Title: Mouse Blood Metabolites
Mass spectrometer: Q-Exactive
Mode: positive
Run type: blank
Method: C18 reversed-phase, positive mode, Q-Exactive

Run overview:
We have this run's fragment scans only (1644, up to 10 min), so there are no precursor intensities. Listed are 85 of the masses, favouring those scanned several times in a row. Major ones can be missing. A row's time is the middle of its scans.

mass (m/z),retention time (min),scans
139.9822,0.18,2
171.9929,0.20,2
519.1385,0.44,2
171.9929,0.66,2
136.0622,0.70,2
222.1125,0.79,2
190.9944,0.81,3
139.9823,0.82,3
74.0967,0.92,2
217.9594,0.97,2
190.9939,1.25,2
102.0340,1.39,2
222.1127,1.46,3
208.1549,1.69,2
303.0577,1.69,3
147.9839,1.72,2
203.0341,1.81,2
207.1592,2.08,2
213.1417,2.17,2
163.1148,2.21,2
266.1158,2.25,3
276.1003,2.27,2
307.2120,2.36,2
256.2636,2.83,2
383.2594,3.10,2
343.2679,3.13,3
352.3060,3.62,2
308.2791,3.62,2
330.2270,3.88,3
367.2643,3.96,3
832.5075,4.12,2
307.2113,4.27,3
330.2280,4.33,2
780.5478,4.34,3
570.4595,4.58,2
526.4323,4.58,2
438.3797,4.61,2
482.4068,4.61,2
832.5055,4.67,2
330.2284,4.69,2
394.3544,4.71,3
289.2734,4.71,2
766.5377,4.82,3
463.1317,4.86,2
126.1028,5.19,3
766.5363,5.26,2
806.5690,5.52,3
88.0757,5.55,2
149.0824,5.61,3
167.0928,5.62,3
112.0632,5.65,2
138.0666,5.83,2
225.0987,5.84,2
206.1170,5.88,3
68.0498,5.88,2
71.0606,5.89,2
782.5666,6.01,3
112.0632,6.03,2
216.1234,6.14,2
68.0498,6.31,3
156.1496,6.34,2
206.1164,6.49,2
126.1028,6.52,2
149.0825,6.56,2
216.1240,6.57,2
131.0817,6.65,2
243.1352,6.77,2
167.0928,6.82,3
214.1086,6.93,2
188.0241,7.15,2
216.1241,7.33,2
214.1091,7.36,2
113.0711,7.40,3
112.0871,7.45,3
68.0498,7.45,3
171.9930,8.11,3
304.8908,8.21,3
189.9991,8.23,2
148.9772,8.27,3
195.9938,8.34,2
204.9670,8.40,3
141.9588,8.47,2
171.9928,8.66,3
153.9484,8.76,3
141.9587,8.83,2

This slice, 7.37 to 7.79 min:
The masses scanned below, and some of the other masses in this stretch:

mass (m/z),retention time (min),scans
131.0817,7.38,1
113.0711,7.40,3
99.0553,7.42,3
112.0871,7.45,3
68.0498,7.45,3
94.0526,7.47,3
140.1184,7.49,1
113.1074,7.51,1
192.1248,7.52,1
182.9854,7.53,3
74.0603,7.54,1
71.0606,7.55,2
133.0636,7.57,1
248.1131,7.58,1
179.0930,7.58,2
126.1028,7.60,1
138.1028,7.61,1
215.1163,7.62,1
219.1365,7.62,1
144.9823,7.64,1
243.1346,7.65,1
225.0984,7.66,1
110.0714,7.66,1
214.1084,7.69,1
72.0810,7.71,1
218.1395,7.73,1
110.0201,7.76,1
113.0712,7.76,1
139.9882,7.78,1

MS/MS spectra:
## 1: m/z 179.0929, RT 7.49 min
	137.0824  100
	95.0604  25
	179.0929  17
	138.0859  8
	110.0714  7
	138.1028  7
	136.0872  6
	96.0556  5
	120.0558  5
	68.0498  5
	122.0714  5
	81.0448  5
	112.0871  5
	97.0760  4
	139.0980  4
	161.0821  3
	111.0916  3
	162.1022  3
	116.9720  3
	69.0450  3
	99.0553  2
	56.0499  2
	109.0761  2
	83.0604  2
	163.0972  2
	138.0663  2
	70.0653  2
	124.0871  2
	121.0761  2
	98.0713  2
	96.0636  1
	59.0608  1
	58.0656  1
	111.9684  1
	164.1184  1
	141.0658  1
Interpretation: C8H11N4O+; most likely C8H10N4O as [M+H]+. No structure assigned. (p = 0.85).
Peak formulas, by exact mass: 68.0498 = C4H6N+ loss of C4H5N3O; 81.0448 = C4H5N2+ loss of C4H6N2O; 95.0604 = C5H7N2+ loss of C3H4N2O; 96.0556 = C4H6N3+ loss of C4H5NO; 97.0760 = C5H9N2+ loss of C3H2N2O; 110.0714 = C5H8N3+ loss of C3H3NO; 112.0871 = C5H10N3+ loss of C3HNO; 120.0558 = C6H6N3+ loss of C2H5NO; 122.0714 = C6H8N3+ loss of C2H3NO; 136.0872 = C7H10N3+ loss of HNCO; 137.0824 = C6H9N4+ loss of C2H2O; 179.0929 = precursor

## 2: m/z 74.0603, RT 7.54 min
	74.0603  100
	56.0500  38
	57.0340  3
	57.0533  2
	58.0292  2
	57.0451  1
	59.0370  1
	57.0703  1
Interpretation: C3H8NO+; most likely C3H7NO as [M+H]+. No structure assigned. (p = 0.96).
Possible structures for C3H7NO [M+H]+ (probability): Aminoacetone, CC(=O)CN 0.42; Acetone oxime, CC(C)=NO 0.06; N-Methylacetamide, CNC(C)=O 0.03; 3-Aminopropanal, NCCC=O 0.03; none of these 0.46
Peak formulas, by exact mass: 56.0500 = C3H6N+ loss of H2O; 57.0340 = C3H5O+ loss of NH3; 58.0292 = C2H4NO+ loss of CH4; 74.0603 = precursor

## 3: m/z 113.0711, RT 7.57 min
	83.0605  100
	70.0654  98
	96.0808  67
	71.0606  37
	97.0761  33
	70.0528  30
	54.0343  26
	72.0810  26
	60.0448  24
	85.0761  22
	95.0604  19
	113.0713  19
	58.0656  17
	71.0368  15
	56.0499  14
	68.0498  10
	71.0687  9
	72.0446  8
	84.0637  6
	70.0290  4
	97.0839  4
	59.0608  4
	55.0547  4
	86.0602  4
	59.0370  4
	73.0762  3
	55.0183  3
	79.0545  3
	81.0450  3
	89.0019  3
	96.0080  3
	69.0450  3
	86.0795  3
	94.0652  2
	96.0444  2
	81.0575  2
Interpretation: C5H9N2O+; most likely C5H8N2O as [M+H]+. No structure assigned. (p = 0.77).
Peak formulas, by exact mass: 54.0343 = C3H4N+ loss of C2H5NO; 55.0547 = C4H7+ loss of CH2N2O; 56.0499 = C3H6N+ loss of C2H3NO; 58.0656 = C3H8N+ loss of C2HNO; 59.0608 = C2H7N2+ loss of C3H2O; 60.0448 = C2H6NO+ loss of C3H3N; 68.0498 = C4H6N+ loss of CH3NO; 70.0290 = C3H4NO+ loss of C2H5N; 70.0654 = C4H8N+ loss of HNCO; 71.0606 = C3H7N2+ loss of C2H2O; 72.0446 = C3H6NO+ loss of C2H3N; 83.0605 = C4H7N2+ loss of CH2O; 85.0761 = C4H9N2+ loss of CO; 95.0604 = C5H7N2+ loss of H2O; 113.0713 = precursor

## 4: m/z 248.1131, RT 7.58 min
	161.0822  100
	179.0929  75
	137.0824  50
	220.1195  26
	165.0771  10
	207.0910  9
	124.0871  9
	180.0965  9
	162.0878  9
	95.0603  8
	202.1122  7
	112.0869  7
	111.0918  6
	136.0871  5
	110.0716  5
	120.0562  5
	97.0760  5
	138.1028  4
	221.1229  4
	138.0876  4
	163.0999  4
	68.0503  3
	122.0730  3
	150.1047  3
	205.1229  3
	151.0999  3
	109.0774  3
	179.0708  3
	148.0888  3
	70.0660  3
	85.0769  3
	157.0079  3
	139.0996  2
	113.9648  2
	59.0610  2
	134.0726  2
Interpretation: Tentative composition C11H14N5O2+. (p = 0.61).
Peak formulas, by exact mass: 95.0603 = C5H7N2+ loss of C6H7N3O2; 97.0760 = C5H9N2+ loss of C6H5N3O2; 110.0716 = C5H8N3+ loss of C6H6N2O2; 111.0918 = C6H11N2+ loss of C5H3N3O2; 112.0869 = C5H10N3+ loss of C6H4N2O2; 120.0562 = C6H6N3+ loss of C5H8N2O2; 124.0871 = C6H10N3+ loss of C5H4N2O2; 136.0871 = C7H10N3+ loss of C4H4N2O2; 137.0824 = C6H9N4+ loss of C5H5NO2; 138.1028 = C7H12N3+ loss of C4H2N2O2; 161.0822 = C8H9N4+ loss of C3H5NO2; 165.0771 = C7H9N4O+ loss of C4H5NO; 179.0929 = C8H11N4O+ loss of C3H3NO; 220.1195 = C10H14N5O+ loss of CO

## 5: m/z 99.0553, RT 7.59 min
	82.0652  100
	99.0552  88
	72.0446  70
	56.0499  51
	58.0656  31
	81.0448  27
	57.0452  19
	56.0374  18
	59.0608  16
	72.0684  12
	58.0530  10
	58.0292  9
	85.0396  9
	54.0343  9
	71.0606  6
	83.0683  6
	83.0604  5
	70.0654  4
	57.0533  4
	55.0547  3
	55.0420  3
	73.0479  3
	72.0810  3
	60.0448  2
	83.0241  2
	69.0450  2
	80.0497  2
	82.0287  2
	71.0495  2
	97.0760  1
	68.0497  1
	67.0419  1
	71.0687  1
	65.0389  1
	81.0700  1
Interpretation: C4H7N2O+; most likely C4H6N2O as [M+H]+. No structure assigned. (p = 0.90).
Peak formulas, by exact mass: 54.0343 = C3H4N+ loss of CH3NO; 56.0499 = C3H6N+ loss of HNCO; 57.0452 = C2H5N2+ loss of C2H2O; 58.0292 = C2H4NO+ loss of C2H3N; 71.0606 = C3H7N2+ loss of CO; 72.0446 = C3H6NO+ loss of HCN; 81.0448 = C4H5N2+ loss of H2O; 85.0396 = C3H5N2O+ loss of CH2; 99.0552 = precursor

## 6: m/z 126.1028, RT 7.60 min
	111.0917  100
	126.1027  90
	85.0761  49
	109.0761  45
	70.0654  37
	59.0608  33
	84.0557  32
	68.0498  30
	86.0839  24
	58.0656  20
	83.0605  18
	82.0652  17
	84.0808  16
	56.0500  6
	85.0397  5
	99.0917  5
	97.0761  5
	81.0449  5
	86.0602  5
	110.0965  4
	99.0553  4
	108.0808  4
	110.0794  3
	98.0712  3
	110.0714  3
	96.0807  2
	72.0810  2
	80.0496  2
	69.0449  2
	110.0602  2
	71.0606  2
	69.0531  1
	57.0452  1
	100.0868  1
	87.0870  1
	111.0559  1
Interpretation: Composition C6H12N3+; not identified further. (p = 1.00).
Peak formulas, by exact mass: 56.0500 = C3H6N+ loss of C3H6N2; 58.0656 = C3H8N+ loss of C3H4N2; 59.0608 = C2H7N2+ loss of C4H5N; 68.0498 = C4H6N+ loss of C2H6N2; 70.0654 = C4H8N+ loss of C2H4N2; 81.0449 = C4H5N2+ loss of C2H7N; 82.0652 = C5H8N+ loss of CH4N2; 83.0605 = C4H7N2+ loss of C2H5N; 84.0557 = C3H6N3+ loss of C3H6; 84.0808 = C5H10N+ loss of CH2N2; 85.0761 = C4H9N2+ loss of C2H3N; 97.0761 = C5H9N2+ loss of CH3N; 99.0917 = C5H11N2+ loss of HCN; 109.0761 = C6H9N2+ loss of NH3; 126.1027 = precursor

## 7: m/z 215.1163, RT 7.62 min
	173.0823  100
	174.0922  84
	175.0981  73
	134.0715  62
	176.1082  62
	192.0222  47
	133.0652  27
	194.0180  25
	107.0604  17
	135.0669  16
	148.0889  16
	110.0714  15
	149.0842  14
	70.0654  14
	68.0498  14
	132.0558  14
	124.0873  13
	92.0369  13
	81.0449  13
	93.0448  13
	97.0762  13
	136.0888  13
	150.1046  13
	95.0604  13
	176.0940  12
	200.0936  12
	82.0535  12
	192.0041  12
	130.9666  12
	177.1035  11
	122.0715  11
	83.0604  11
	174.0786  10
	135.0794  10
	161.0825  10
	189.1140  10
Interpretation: Small ions: 70.0654 C4H8N+. Formula candidates: C13H15N2O+, score 0.25.

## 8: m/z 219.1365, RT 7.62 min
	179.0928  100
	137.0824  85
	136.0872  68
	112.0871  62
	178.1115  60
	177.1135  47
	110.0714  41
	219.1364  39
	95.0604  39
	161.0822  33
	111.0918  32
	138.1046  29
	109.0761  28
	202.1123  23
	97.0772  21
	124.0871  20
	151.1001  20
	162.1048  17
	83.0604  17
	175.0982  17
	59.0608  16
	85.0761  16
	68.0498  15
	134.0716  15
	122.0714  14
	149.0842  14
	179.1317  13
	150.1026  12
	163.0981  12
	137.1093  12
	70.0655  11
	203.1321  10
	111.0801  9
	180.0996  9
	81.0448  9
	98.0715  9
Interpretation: Composition C10H15N6+; not identified further. (p = 0.97).
Peak formulas, by exact mass: 59.0608 = C2H7N2+ loss of C8H8N4; 68.0498 = C4H6N+ loss of C6H9N5; 70.0655 = C4H8N+ loss of C6H7N5; 81.0448 = C4H5N2+ loss of C6H10N4; 83.0604 = C4H7N2+ loss of C6H8N4; 85.0761 = C4H9N2+ loss of C6H6N4; 95.0604 = C5H7N2+ loss of C5H8N4; 97.0772 = C5H9N2+ loss of C5H6N4; 98.0715 = C4H8N3+ loss of C6H7N3; 109.0761 = C6H9N2+ loss of C4H6N4; 110.0714 = C5H8N3+ loss of C5H7N3; 111.0918 = C6H11N2+ loss of C4H4N4; 112.0871 = C5H10N3+ loss of C5H5N3; 122.0714 = C6H8N3+ loss of C4H7N3; 124.0871 = C6H10N3+ loss of C4H5N3; 134.0716 = C7H8N3+ loss of C3H7N3; 136.0872 = C7H10N3+ loss of C3H5N3; 137.0824 = C6H9N4+ loss of C4H6N2; 137.1093 = C8H13N2+ loss of C2H2N4; 138.1046 = C7H12N3+ loss of C3H3N3; 149.0842 = C7H9N4+ loss of C3H6N2; 150.1026 = C8H12N3+ loss of C2H3N3; 161.0822 = C8H9N4+ loss of C2H6N2; 163.0981 = C8H11N4+ loss of C2H4N2; 175.0982 = C9H11N4+ loss of CH4N2; 219.1364 = precursor

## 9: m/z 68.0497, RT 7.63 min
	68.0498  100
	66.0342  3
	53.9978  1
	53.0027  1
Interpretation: Tentative composition C4H6N+.

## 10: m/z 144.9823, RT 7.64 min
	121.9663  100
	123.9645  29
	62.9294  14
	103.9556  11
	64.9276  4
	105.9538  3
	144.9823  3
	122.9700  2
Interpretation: Likely inorganic or metal-containing ion. (p = 0.80)

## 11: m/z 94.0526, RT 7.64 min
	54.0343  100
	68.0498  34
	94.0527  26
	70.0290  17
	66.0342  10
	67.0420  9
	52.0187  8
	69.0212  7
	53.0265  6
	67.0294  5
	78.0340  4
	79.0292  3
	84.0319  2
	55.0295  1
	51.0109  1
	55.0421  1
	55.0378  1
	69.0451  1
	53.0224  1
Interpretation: Small ions: 67.0294 C3H3N2+, 54.0343 C3H4N+, 52.0187 C3H2N+.

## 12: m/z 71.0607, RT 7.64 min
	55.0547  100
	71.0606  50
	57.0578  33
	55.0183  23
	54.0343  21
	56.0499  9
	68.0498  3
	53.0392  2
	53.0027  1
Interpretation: C3H7N2+; most likely C3H6N2 as [M+H]+. No structure assigned.

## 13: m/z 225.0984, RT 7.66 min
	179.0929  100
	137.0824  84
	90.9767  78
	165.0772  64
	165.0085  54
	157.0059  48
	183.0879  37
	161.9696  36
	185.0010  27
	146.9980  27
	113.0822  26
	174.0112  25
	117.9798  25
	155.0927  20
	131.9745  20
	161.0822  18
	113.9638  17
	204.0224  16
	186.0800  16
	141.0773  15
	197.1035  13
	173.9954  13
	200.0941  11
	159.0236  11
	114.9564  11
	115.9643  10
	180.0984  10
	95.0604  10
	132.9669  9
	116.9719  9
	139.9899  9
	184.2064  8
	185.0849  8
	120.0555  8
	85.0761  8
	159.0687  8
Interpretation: Composition C9H13N4O3+; not identified further. A better scan would help confirm this. Much of the strong signal is not assigned to this ion.

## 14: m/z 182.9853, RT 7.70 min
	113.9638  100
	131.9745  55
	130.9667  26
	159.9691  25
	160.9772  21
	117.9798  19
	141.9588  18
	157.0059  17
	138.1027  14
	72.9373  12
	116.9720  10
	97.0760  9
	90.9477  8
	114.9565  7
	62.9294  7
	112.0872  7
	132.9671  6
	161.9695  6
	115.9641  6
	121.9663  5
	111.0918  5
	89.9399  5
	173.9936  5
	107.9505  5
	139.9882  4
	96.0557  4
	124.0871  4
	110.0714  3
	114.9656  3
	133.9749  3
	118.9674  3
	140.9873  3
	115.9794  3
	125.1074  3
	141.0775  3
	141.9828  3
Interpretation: Likely inorganic or metal-containing ion. (p = 0.80)

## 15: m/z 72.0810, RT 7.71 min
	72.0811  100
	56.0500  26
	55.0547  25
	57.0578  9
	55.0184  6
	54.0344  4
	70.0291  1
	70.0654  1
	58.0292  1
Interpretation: C4H10N+; most likely C4H9N as [M+H]+. No structure assigned. (p = 0.91).
Possible structures for C4H9N [M+H]+ (probability): Pyrrolidine, C1CCNC1 0.26; 3-Buten-1-amine, C=CCCN 0.08; cyclopropyl(methanidyl)azanium, [CH2-][NH2+]C1CC1 0.03; none of these 0.63
Peak formulas, by exact mass: 55.0547 = C4H7+ loss of NH3; 56.0500 = C3H6N+ loss of CH4; 72.0811 = precursor

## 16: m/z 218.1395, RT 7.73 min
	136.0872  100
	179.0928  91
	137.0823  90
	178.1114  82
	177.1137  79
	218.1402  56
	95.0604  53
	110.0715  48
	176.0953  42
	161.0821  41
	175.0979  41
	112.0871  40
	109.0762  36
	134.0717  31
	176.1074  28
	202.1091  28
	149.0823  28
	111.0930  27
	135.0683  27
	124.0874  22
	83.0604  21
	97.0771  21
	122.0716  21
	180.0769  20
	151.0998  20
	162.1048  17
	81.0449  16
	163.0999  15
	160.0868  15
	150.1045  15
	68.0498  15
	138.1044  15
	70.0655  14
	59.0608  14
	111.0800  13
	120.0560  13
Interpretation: Tentative composition C10H20NO4+. A better scan would help confirm this. (p = 0.82).
Peak formulas, by exact mass: 68.0498 = C4H6N+ loss of C6H14O4; 70.0655 = C4H8N+ loss of C6H12O4; 111.0800 = C7H11O+ loss of C3H9NO3; 137.0823 = C5H13O4+ loss of C5H7N; 149.0823 = C6H13O4+ loss of C4H7N; 161.0821 = C7H13O4+ loss of C3H7N; 175.0979 = C8H15O4+ loss of C2H5N; 177.1137 = C8H17O4+ loss of C2H3N; 202.1091 = C9H16NO4+ loss of CH4; 218.1402 = precursor

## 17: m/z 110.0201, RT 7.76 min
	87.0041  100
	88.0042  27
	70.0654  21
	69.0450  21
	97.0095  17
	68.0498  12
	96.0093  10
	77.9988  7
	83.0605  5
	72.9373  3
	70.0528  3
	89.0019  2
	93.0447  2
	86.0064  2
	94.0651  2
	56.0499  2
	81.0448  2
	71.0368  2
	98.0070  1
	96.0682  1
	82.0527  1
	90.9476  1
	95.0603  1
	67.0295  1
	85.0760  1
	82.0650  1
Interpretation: Unassigned.

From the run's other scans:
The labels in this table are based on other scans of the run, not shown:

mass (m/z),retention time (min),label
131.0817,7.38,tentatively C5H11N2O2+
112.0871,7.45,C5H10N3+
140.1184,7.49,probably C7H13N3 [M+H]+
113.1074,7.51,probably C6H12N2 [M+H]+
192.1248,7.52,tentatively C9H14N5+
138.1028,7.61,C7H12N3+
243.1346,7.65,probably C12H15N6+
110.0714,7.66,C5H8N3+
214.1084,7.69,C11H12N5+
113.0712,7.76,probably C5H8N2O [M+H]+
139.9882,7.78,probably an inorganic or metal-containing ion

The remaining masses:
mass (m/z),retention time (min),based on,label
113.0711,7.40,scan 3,probably C5H8N2O [M+H]+
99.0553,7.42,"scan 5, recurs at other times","probably C4H6N2O [M+H]+ (perhaps background, or a peak's tail)"
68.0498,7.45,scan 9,tentatively C4H6N+
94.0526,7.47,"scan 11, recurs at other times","unknown (perhaps background, or a peak's tail)"
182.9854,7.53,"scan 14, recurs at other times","probably an inorganic or metal-containing ion (perhaps background, or a peak's tail)"
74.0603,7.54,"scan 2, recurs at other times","probably C3H7NO [M+H]+ (perhaps background, or a peak's tail)"
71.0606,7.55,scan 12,probably C3H6N2 [M+H]+
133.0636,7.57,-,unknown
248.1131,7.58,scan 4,tentatively C11H14N5O2+
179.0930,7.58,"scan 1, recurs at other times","probably C8H10N4O [M+H]+ (perhaps background, or a peak's tail)"
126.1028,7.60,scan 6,C6H12N3+
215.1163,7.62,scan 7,unknown
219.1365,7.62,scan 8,C10H15N6+
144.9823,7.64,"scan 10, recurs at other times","probably an inorganic or metal-containing ion (perhaps background, or a peak's tail)"
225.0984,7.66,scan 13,probably C9H13N4O3+ (the spectrum may be mixed)
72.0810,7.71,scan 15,probably C4H9N [M+H]+
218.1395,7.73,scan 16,tentatively C10H20NO4+
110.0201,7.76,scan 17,unknown